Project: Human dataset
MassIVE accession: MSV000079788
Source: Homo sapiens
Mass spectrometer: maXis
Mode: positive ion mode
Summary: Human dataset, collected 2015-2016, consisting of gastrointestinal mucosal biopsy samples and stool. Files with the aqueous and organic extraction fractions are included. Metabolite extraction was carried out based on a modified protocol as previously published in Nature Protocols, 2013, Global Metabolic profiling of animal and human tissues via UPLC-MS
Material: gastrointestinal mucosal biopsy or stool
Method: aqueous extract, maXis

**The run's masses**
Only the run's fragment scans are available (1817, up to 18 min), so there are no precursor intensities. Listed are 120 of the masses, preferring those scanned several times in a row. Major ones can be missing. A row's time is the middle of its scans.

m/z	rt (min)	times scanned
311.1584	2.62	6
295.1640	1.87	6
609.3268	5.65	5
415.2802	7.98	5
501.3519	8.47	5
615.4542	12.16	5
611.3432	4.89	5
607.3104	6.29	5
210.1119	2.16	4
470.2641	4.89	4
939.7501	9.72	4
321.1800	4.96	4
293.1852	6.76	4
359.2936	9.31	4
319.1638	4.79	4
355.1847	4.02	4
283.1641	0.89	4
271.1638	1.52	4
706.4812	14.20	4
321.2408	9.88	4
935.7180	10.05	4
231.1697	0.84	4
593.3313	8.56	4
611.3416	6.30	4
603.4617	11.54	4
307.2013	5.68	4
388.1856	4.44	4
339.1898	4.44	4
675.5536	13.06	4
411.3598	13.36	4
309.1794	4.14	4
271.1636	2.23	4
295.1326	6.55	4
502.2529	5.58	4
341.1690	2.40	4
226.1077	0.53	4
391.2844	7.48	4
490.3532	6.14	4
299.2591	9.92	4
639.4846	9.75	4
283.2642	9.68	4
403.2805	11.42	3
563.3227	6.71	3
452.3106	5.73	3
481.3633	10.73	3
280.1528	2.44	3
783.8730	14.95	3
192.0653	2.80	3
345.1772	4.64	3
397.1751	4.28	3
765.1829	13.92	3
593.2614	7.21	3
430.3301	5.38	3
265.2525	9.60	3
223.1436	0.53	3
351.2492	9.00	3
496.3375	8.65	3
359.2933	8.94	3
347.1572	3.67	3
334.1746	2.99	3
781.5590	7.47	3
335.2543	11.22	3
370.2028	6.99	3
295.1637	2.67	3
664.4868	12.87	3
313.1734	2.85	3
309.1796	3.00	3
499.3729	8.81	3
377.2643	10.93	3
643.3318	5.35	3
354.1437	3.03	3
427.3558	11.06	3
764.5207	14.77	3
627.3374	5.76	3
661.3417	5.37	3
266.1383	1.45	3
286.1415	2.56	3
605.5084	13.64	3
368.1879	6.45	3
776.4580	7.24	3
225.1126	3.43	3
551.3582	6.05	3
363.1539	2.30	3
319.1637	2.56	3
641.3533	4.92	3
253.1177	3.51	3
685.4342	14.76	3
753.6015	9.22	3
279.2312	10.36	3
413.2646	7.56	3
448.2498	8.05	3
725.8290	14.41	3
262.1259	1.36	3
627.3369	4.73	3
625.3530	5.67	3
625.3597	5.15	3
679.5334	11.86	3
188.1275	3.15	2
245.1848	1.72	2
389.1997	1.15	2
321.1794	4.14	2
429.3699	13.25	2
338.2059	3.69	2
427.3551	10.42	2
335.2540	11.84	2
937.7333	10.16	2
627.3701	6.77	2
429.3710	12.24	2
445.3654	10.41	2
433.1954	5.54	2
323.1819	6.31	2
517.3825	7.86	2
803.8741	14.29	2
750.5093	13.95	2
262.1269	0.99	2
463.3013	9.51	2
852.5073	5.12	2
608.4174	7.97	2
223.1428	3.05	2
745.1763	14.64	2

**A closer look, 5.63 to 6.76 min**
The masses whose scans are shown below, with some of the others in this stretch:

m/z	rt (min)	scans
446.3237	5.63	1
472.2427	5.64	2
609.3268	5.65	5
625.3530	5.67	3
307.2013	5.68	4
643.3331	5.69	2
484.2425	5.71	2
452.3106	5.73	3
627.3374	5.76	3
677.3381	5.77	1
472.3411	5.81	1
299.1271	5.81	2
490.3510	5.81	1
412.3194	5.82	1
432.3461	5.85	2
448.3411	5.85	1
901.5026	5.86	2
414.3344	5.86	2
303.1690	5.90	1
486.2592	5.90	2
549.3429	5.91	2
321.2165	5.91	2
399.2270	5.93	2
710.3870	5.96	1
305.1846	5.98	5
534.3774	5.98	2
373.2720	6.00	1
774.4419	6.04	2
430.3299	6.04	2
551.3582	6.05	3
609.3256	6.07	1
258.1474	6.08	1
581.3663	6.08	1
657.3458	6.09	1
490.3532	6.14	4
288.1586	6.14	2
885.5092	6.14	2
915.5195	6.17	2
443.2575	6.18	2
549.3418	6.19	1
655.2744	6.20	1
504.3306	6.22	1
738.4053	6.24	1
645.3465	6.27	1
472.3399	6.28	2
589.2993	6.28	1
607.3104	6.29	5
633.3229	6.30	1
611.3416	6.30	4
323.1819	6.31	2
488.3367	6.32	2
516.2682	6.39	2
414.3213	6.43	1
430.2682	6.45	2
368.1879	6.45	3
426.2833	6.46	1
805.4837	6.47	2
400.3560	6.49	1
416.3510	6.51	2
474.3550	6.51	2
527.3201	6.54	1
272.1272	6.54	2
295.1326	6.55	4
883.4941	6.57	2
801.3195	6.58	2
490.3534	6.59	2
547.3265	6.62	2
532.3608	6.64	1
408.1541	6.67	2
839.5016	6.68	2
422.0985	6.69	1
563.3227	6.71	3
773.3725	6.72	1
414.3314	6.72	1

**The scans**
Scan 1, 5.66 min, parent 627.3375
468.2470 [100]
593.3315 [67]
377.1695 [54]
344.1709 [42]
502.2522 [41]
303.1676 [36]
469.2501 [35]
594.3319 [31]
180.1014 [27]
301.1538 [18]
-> C33H47N4O8+; most likely C33H46N4O8 as [M+H]+. No structure assigned.
Fragment ions:
- 180.1014: C10H14NO2+
- 301.1538: C17H21N2O3+
- 344.1709: C16H26NO7+
- 377.1695: C19H25N2O6+
- 468.2470: C26H34N3O5+
- 502.2522: C26H36N3O7+

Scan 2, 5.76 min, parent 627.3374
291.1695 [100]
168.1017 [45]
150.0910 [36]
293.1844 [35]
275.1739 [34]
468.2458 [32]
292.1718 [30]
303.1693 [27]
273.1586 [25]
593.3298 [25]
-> C33H47N4O8+; most likely C33H46N4O8 as [M+H]+. No structure assigned. Class: Tetrapyrroles and derivatives.
Fragment ions:
- 150.0910: C9H12NO+
- 168.1017: C9H14NO2+
- 273.1586: C16H21N2O2+
- 275.1739: C16H23N2O2+
- 291.1695: C16H23N2O3+
- 293.1844: C16H25N2O3+
- 303.1693: C17H23N2O3+

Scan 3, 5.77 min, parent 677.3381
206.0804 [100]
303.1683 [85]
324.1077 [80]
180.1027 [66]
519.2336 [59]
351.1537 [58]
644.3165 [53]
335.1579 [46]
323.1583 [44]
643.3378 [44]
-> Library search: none. Formula candidates: C33H49N4O11+ 0.14.

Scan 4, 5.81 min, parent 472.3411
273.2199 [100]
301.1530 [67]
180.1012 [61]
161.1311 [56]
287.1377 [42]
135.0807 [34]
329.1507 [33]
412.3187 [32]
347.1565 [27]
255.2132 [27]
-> Composition C29H46NO4+; not identified further.

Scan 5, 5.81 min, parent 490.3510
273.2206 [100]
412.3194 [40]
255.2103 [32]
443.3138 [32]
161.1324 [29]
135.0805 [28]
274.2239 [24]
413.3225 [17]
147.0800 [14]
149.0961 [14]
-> C29H48NO5+; most likely C29H47NO5 as [M+H]+. No structure assigned. Class: Steroids and steroid derivatives.
Possible structures for C29H47NO5 [M+H]+ (probability):
- 10% CC(=O)OC1CC(CO)CNC12OC1CC3C4CCC5CC(O)CCC5(C)C4CCC3(C)C1C2C (in silico)
- 90% not listed
Fragment ions:
- 135.0805: C9H11O+
- 147.0800: C10H11O+
- 149.0961: C10H13O+
- 161.1324: C12H17+
- 255.2103: C19H27+
- 273.2206: C19H29O+
- 412.3194: C27H42NO2+
- 443.3138: C28H43O4+

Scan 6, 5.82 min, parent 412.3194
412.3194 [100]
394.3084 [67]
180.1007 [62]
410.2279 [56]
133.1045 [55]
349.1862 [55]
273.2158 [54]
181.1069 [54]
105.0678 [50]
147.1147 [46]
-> Ion formula probably C27H42NO2+. Some main peaks are unassigned, so the spectrum may be mixed.

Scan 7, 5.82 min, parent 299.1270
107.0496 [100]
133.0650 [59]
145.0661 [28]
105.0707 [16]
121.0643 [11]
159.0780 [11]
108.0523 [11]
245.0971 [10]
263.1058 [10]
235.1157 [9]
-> Tentative: Enterolactone (C18H18O4, [M+H]+), O=C1OCC(Cc2cccc(O)c2)C1Cc1cccc(O)c1, or a close isomer.
Fragment ions:
- 105.0707: C8H9+
- 107.0496: C7H7O+
- 121.0643: C8H9O+
- 133.0650: C9H9O+
- 245.0971: C18H13O+
- 263.1058: C18H15O2+

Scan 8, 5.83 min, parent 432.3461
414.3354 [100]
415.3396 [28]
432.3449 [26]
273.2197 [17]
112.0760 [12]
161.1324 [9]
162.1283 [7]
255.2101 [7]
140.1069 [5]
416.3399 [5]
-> [M+H]+ of C27H45NO3; a weak lead is CC1CNC2C(C)C3C(CC4C5CCC6CC(O)CCC6(C)C5CCC43C)OC2(O)C1 or something close to it. Class: Steroids and steroid derivatives.
Possible structures for C27H45NO3 [M+H]+ (probability):
- 32% CC1CNC2C(C)C3C(CC4C5CCC6CC(O)CCC6(C)C5CCC43C)OC2(O)C1
- 6% CC1CNC2(CC1O)OC1CC3C4CCC5CC(O)CCC5(C)C4CCC3(C)C1C2C
- 3% Peimine, CC1CCC2N(C1)CC1C3CC4C(CC(O)C5CC(O)CCC54C)C3CCC1C2(C)O
- 59% not listed
Fragment ions:
- 112.0760: C6H10NO+
- 140.1069: C8H14NO+
- 161.1324: C12H17+
- 162.1283: C11H16N+
- 255.2101: C19H27+
- 273.2197: C19H29O+
- 414.3354: C27H44NO2+
- 432.3449: precursor

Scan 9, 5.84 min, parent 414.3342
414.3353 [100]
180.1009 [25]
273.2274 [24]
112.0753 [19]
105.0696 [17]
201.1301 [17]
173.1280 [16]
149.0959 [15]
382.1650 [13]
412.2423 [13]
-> Ion formula probably C27H44NO2+. This scan alone may not settle the call. Some main peaks are unassigned, so the spectrum may be mixed.

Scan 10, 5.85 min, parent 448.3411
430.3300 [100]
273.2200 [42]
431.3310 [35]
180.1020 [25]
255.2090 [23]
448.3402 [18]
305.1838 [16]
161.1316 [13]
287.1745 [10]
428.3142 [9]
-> Composition C27H46NO4+; not identified further. Class: Steroids and steroid derivatives.
Fragment ions:
- 161.1316: C12H17+
- 180.1020: C10H14NO2+
- 255.2090: C19H27+
- 273.2200: C19H29O+
- 430.3300: C27H44NO3+
- 448.3402: precursor

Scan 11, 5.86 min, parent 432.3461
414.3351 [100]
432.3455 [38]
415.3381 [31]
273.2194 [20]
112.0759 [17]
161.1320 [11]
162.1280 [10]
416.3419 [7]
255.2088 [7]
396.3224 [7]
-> [M+H]+ of C27H45NO3; a weak lead is CC1CNC2C(C)C3C(CC4C5CCC6CC(O)CCC6(C)C5CCC43C)OC2(O)C1 or something close to it. Class: Steroids and steroid derivatives.
Possible structures for C27H45NO3 [M+H]+ (probability):
- 32% CC1CNC2C(C)C3C(CC4C5CCC6CC(O)CCC6(C)C5CCC43C)OC2(O)C1
- 6% CC1CNC2(CC1O)OC1CC3C4CCC5CC(O)CCC5(C)C4CCC3(C)C1C2C
- 3% Peimine, CC1CCC2N(C1)CC1C3CC4C(CC(O)C5CC(O)CCC54C)C3CCC1C2(C)O
- 59% not listed
Fragment ions:
- 112.0759: C6H10NO+
- 161.1320: C12H17+
- 162.1280: C11H16N+
- 273.2194: C19H29O+
- 414.3351: C27H44NO2+
- 432.3455: precursor

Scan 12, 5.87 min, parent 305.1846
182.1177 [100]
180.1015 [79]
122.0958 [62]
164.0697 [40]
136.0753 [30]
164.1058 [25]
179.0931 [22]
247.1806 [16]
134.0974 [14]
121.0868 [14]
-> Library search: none. Formula candidates: C17H25N2O3+ 0.58. Top candidate: [M+H]+ of C17H24N2O3. Under C17H25N2O3+: assigned ions: 247.1806 C15H23N2O+, 182.1177 C10H16NO2+, 180.1015 C10H14NO2+, 164.1058 C10H14NO+, 164.0697 C9H10NO2+, 136.0753 C8H10NO+, 134.0974 C9H12N+, 122.0958 C8H12N+, 121.0868 C5H13O3+.

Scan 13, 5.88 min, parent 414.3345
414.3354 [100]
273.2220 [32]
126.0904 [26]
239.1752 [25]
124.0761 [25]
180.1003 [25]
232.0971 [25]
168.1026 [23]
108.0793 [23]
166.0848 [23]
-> Ion formula probably C27H44NO2+. Some main peaks are unassigned, so the spectrum may be mixed.

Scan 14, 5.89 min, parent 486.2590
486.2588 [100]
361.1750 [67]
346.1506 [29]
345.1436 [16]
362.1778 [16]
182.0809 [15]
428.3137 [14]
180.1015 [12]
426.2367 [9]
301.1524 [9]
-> C26H36N3O6+; most likely C26H35N3O6 as [M+H]+. No structure assigned.
Fragment ions:
- 180.1015: C10H14NO2+
- 182.0809: C9H12NO3+
- 345.1436: C18H21N2O5+
- 346.1506: C18H22N2O5+•
- 361.1750: C19H25N2O5+
- 426.2367: C24H32N3O4+
- 486.2588: precursor

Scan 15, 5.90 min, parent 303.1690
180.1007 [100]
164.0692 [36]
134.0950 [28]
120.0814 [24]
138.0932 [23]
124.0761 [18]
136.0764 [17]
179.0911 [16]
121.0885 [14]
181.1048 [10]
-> C17H23N2O3+; most likely C17H22N2O3 as [M+H]+. No structure assigned. This scan alone may not settle the call.
Fragment ions:
- 120.0814: C8H10N+
- 121.0885: C8H11N+•
- 124.0761: C7H10NO+
- 136.0764: C8H10NO+
- 180.1007: C10H14NO2+

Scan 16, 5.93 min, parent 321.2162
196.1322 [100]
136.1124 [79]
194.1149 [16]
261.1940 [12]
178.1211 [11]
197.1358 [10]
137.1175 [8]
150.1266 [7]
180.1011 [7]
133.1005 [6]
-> Ion formula probably C18H29N2O3+.
Fragment ions:
- 133.1005: C10H13+
- 136.1124: C9H14N+
- 150.1266: C10H16N+
- 180.1011: C10H14NO2+
- 196.1322: C11H18NO2+

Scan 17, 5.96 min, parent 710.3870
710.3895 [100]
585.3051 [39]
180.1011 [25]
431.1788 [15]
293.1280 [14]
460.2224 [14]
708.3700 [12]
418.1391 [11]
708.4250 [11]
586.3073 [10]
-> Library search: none. Formula candidates: C33H61NO13P+ 0.18.

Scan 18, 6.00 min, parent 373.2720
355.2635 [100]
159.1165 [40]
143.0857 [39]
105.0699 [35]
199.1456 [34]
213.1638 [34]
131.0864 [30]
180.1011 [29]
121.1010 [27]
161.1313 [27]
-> Composition C24H37O3+; not identified further.
Fragment ions:
- 105.0699: C8H9+
- 121.1010: C9H13+
- 131.0864: C10H11+
- 143.0857: C11H11+
- 159.1165: C12H15+
- 161.1313: C12H17+
- 213.1638: C16H21+
- 355.2635: C24H35O2+

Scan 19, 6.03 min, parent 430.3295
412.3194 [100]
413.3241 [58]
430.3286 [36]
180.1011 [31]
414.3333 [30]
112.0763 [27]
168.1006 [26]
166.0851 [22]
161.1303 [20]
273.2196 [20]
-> Composition C27H44NO3+; not identified further.
Fragment ions:
- 112.0763: C6H10NO+
- 166.0851: C9H12NO2+
- 180.1011: C10H14NO2+
- 273.2196: C19H29O+
- 412.3194: C27H42NO2+
- 430.3286: precursor

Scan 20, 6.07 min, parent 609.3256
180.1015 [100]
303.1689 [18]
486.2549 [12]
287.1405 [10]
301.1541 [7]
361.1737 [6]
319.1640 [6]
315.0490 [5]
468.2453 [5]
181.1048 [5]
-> C33H45N4O7+; most likely C33H44N4O7 as [M+H]+. No structure assigned. Class: Tetrapyrroles and derivatives.
Possible structures for C33H44N4O7 [M+H]+ (probability):
- 15% CCC1=C(C)C(Cc2[nH]c(Cc3[nH]c(CC4NC(=O)C(C)=C4CCO)c(C)c3CCC(=O)O)c(CCC(=O)O)c2C)NC1=O
- 85% not listed
Fragment ions:
- 180.1015: C10H14NO2+
- 287.1405: C16H19N2O3+
- 301.1541: C17H21N2O3+
- 303.1689: C17H23N2O3+
- 319.1640: C17H23N2O4+

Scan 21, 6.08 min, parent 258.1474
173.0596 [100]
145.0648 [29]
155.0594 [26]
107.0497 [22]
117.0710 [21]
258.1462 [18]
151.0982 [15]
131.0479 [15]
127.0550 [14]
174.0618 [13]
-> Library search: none. Formula candidates: C16H20NO2+ 0.80. Top candidate: [M+H]+ of C16H19NO2. Under C16H20NO2+: fragment formulas: 173.0596 C11H9O2+, 145.0648 C10H9O+, 127.0550 C10H7+, 107.0497 C7H7O+.

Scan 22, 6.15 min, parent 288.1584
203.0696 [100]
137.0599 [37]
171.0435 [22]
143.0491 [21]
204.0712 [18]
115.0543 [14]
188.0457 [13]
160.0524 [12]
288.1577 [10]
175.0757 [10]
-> Composition C17H22NO3+; not identified further. Class: Phenols.
Fragment ions:
- 115.0543: C9H7+
- 137.0599: C8H9O2+
- 143.0491: C10H7O+
- 160.0524: C10H8O2+•
- 171.0435: C11H7O2+
- 175.0757: C11H11O2+
- 188.0457: C11H8O3+•
- 203.0696: C12H11O3+
- 288.1577: precursor

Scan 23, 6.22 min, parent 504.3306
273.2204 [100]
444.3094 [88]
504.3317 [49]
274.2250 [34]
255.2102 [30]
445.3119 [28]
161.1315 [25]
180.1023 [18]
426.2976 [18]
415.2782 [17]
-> C29H46NO6+; most likely C29H45NO6 as [M+H]+. No structure assigned. Class: Steroids and steroid derivatives.
Possible structures for C29H45NO6 [M+H]+ (probability):
- 11% CC(=O)OC1CC(C(=O)O)CNC12OC1CC3C4CCC5CC(O)CCC5(C)C4CCC3(C)C1C2C (in silico)
- 89% not listed
Fragment ions:
- 161.1315: C12H17+
- 180.1023: C10H14NO2+
- 255.2102: C19H27+
- 273.2204: C19H29O+
- 444.3094: C27H42NO4+
- 504.3317: precursor

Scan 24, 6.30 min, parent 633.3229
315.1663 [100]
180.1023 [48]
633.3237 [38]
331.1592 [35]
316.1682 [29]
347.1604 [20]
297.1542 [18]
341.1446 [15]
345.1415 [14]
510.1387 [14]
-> C33H46N4NaO7+; most likely C33H46N4O7 as [M+Na]+. No structure assigned. This ion alone may not settle the call.
Fragment ions:
- 180.1023: C10H14NO2+
- 633.3237: precursor

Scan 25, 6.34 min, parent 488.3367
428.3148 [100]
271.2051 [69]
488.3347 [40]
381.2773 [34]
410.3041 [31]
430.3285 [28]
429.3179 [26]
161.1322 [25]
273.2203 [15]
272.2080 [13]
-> Composition C29H46NO5+; not identified further. Class: Steroids and steroid derivatives.
Fragment ions:
- 161.1322: C12H17+
- 271.2051: C19H27O+
- 273.2203: C19H29O+
- 381.2773: C26H37O2+
- 410.3041: C27H40NO2+
- 428.3148: C27H42NO3+
- 430.3285: C27H44NO3+
- 488.3347: precursor

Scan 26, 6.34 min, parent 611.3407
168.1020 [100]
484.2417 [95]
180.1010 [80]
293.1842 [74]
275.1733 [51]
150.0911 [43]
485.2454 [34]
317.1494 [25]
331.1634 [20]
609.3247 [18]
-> Appears at about the same time as scan 24, and the two masses fit one molecule, C33H46N4O7, as [M+Na]+ there and [M+H]+ here. The ion is then C33H47N4O7+.
Fragment ions:
- 150.0911: C9H12NO+
- 168.1020: C9H14NO2+
- 180.1010: C10H14NO2+
- 293.1842: C16H25N2O3+
- 317.1494: C17H21N2O4+
- 331.1634: C18H23N2O4+
- 484.2417: C26H34N3O6+

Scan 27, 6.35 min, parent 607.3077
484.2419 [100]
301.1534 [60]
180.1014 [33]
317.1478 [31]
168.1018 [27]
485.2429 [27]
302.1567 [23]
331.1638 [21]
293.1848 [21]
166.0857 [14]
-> C33H43N4O7+; most likely C33H42N4O7 as [M+H]+. No structure assigned. Class: Tetrapyrroles and derivatives.
Possible structures for C33H42N4O7 [M+H]+ (probability):
- 5% C=CC1=C(C)C(Cc2[nH]c(Cc3[nH]c(C=C4NC(=O)C(C)C4CC)c(C)c3CC(O)C(=O)O)c(CCC(=O)O)c2C)NC1=O
- 4% C=CC1=C(C)C(Cc2[nH]c(Cc3[nH]c(C=C4NC(=O)C(C)C4CCO)c(C)c3CCC(=O)O)c(CCC(=O)O)c2C)NC1=O
- 3% C=CC1=C(C)C(Cc2[nH]c(Cc3[nH]c(CC4NC(=O)C(C)=C4C(C)O)c(C)c3CCC(=O)O)c(CCC(=O)O)c2C)NC1=O (in silico)
- 88% not listed
Fragment ions:
- 166.0857: C9H12NO2+
- 168.1018: C9H14NO2+
- 180.1014: C10H14NO2+
- 293.1848: C16H25N2O3+
- 301.1534: C17H21N2O3+
- 317.1478: C17H21N2O4+
- 331.1638: C18H23N2O4+
- 484.2419: C26H34N3O6+

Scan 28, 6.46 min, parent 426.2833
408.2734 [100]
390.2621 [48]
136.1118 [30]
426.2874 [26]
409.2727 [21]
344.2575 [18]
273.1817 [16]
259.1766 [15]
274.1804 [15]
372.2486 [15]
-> C23H40NO6+; most likely C23H39NO6 as [M+H]+. No structure assigned.
Possible structures for C23H39NO6 [M+H]+ (probability):
- 18% Prostaglandin E2 serinol amide, CCCCCC(O)C=CC1C(O)CC(=O)C1CC=CCCCC(=O)NC(CO)CO
- 82% not listed
Fragment ions:
- 136.1118: C9H14N+
- 344.2575: C22H34NO2+
- 390.2621: C23H36NO4+
- 408.2734: C23H38NO5+
- 426.2874: precursor

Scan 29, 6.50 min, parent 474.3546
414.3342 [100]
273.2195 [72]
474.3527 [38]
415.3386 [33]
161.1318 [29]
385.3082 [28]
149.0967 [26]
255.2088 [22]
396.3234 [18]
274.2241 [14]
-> Composition C29H48NO4+; not identified further. Class: Steroids and steroid derivatives.
Fragment ions:
- 149.0967: C10H13O+
- 161.1318: C12H17+
- 255.2088: C19H27+
- 273.2195: C19H29O+
- 385.3082: C26H41O2+
- 414.3342: C27H44NO2+
- 474.3527: precursor

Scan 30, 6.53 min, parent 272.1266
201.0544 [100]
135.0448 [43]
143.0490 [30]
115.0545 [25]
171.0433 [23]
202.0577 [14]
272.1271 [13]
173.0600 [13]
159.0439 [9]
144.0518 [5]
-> Level 2: Piperyline | C16H17NO3 | [M+H]+ | O=C(C=CC=Cc1ccc2c(c1)OCO2)N1CCCC1.
Fragment ions:
- 115.0545: C9H7+
- 135.0448: C8H7O2+
- 143.0490: C10H7O+
- 159.0439: C10H7O2+
- 171.0433: C11H7O2+
- 173.0600: C11H9O2+ from *C=CC=Cc1ccc2c(c1)OCO2
- 201.0544: C12H9O3+ from *C(=O)C=CC=Cc1ccc2c(c1)OCO2
- 272.1271: precursor

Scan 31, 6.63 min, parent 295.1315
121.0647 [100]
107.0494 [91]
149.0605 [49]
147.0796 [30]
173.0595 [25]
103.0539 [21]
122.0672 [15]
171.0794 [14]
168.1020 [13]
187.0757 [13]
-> Composition C19H19O3+; not identified further.
Fragment ions:
- 103.0539: C8H7+
- 107.0494: C7H7O+
- 121.0647: C8H9O+
- 147.0796: C10H11O+
- 149.0605: C9H9O2+
- 171.0794: C12H11O+
- 173.0595: C11H9O2+
- 187.0757: C12H11O2+

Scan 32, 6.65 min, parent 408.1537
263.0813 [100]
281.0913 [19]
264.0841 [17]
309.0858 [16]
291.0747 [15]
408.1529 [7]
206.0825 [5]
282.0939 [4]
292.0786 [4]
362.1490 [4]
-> C22H22N3O5+; most likely C22H21N3O5 as [M+H]+. No structure assigned.
Possible structures for C22H21N3O5 [M+H]+ (probability):
- 23% CC(C)C(NC(=O)c1cc2c([nH]c3ccccc32)c(-c2ccc(CO)o2)n1)C(=O)O (in silico)
- 77% not listed
Fragment ions:
- 263.0813: C16H11N2O2+
- 281.0913: C16H13N2O3+
- 291.0747: C17H11N2O3+
- 309.0858: C17H13N2O4+
- 408.1529: precursor

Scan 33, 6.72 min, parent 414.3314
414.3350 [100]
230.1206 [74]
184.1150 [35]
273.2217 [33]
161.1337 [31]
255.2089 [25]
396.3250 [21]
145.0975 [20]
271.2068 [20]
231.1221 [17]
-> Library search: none. Formula: undetermined.

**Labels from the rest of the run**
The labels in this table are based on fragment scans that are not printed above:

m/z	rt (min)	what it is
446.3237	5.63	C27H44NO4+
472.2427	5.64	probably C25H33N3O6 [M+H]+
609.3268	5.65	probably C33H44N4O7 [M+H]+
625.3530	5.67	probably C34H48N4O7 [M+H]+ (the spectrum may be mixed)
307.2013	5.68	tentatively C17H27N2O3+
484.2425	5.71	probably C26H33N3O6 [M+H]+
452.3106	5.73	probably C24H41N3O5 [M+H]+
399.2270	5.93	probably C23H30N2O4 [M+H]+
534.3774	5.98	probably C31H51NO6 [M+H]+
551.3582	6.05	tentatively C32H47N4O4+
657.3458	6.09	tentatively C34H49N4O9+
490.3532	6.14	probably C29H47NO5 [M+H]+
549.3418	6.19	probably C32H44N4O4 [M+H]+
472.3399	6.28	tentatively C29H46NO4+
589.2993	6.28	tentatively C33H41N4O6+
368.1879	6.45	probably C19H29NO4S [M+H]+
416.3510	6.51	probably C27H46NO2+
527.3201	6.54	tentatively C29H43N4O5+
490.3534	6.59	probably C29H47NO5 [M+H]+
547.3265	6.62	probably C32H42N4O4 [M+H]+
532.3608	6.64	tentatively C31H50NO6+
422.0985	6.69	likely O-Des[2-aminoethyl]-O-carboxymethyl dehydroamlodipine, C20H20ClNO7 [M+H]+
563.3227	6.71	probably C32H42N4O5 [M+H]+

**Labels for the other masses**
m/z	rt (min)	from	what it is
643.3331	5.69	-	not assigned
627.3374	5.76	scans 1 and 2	probably C33H46N4O8 [M+H]+
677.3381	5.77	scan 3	not assigned
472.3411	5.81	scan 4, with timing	probably [M+H-H2O]+ of the molecule that gives 490.3510 (C29H47NO5)
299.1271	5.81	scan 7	tentatively Enterolactone or an isomer, C18H18O4 [M+H]+
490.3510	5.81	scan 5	probably C29H47NO5 [M+H]+
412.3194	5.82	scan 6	tentatively C27H42NO2+ (the spectrum may be mixed)
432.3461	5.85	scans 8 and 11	tentatively CC1CNC2C(C)C3C(CC4C5CCC6CC(O)CCC6(C)C5CCC43C)OC2(O)C1 or an isomer, C27H45NO3 [M+H]+
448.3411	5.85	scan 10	C27H46NO4+
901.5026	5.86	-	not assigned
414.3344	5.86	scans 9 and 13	tentatively C27H44NO2+ (the spectrum may be mixed)
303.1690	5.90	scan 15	probably C17H22N2O3 [M+H]+
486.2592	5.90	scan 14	probably C26H35N3O6 [M+H]+
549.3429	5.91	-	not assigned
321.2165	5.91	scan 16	tentatively C18H29N2O3+
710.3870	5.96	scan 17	not assigned
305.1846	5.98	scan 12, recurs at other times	not assigned (perhaps background, or a peak's tail)
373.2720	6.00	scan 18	C24H37O3+
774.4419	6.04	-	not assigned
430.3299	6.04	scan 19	C27H44NO3+
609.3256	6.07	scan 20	probably C33H44N4O7 [M+H]+
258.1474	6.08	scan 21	not assigned
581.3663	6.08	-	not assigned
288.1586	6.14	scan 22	C17H22NO3+
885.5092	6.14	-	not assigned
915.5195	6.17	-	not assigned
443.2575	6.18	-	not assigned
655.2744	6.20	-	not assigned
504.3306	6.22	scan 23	probably C29H45NO6 [M+H]+
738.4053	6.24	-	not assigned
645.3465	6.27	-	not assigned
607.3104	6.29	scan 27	probably C33H42N4O7 [M+H]+
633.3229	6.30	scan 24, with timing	probably [M+Na]+ of the molecule that gives 611.3416 (C33H46N4O7)
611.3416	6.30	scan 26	probably C33H46N4O7 [M+H]+
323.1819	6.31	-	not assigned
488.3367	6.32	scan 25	C29H46NO5+
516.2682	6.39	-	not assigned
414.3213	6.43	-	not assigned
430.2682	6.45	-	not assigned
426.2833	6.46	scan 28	probably C23H39NO6 [M+H]+
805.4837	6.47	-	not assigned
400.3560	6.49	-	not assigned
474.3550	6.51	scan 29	C29H48NO4+
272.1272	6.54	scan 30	putatively Piperyline, C16H17NO3 [M+H]+
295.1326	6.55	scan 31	C19H19O3+
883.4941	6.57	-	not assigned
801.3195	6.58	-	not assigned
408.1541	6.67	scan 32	probably C22H21N3O5 [M+H]+
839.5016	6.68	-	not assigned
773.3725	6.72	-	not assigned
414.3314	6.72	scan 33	not assigned

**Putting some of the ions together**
- At 5.81 min, 2 masses probably come from one molecule, C29H47NO5: 490.3510 [M+H]+ and 472.3411 [M+H-H2O]+.
- At 6.30 min, 2 masses probably come from one molecule, C33H46N4O7: 611.3416 [M+H]+ and 633.3229 [M+Na]+.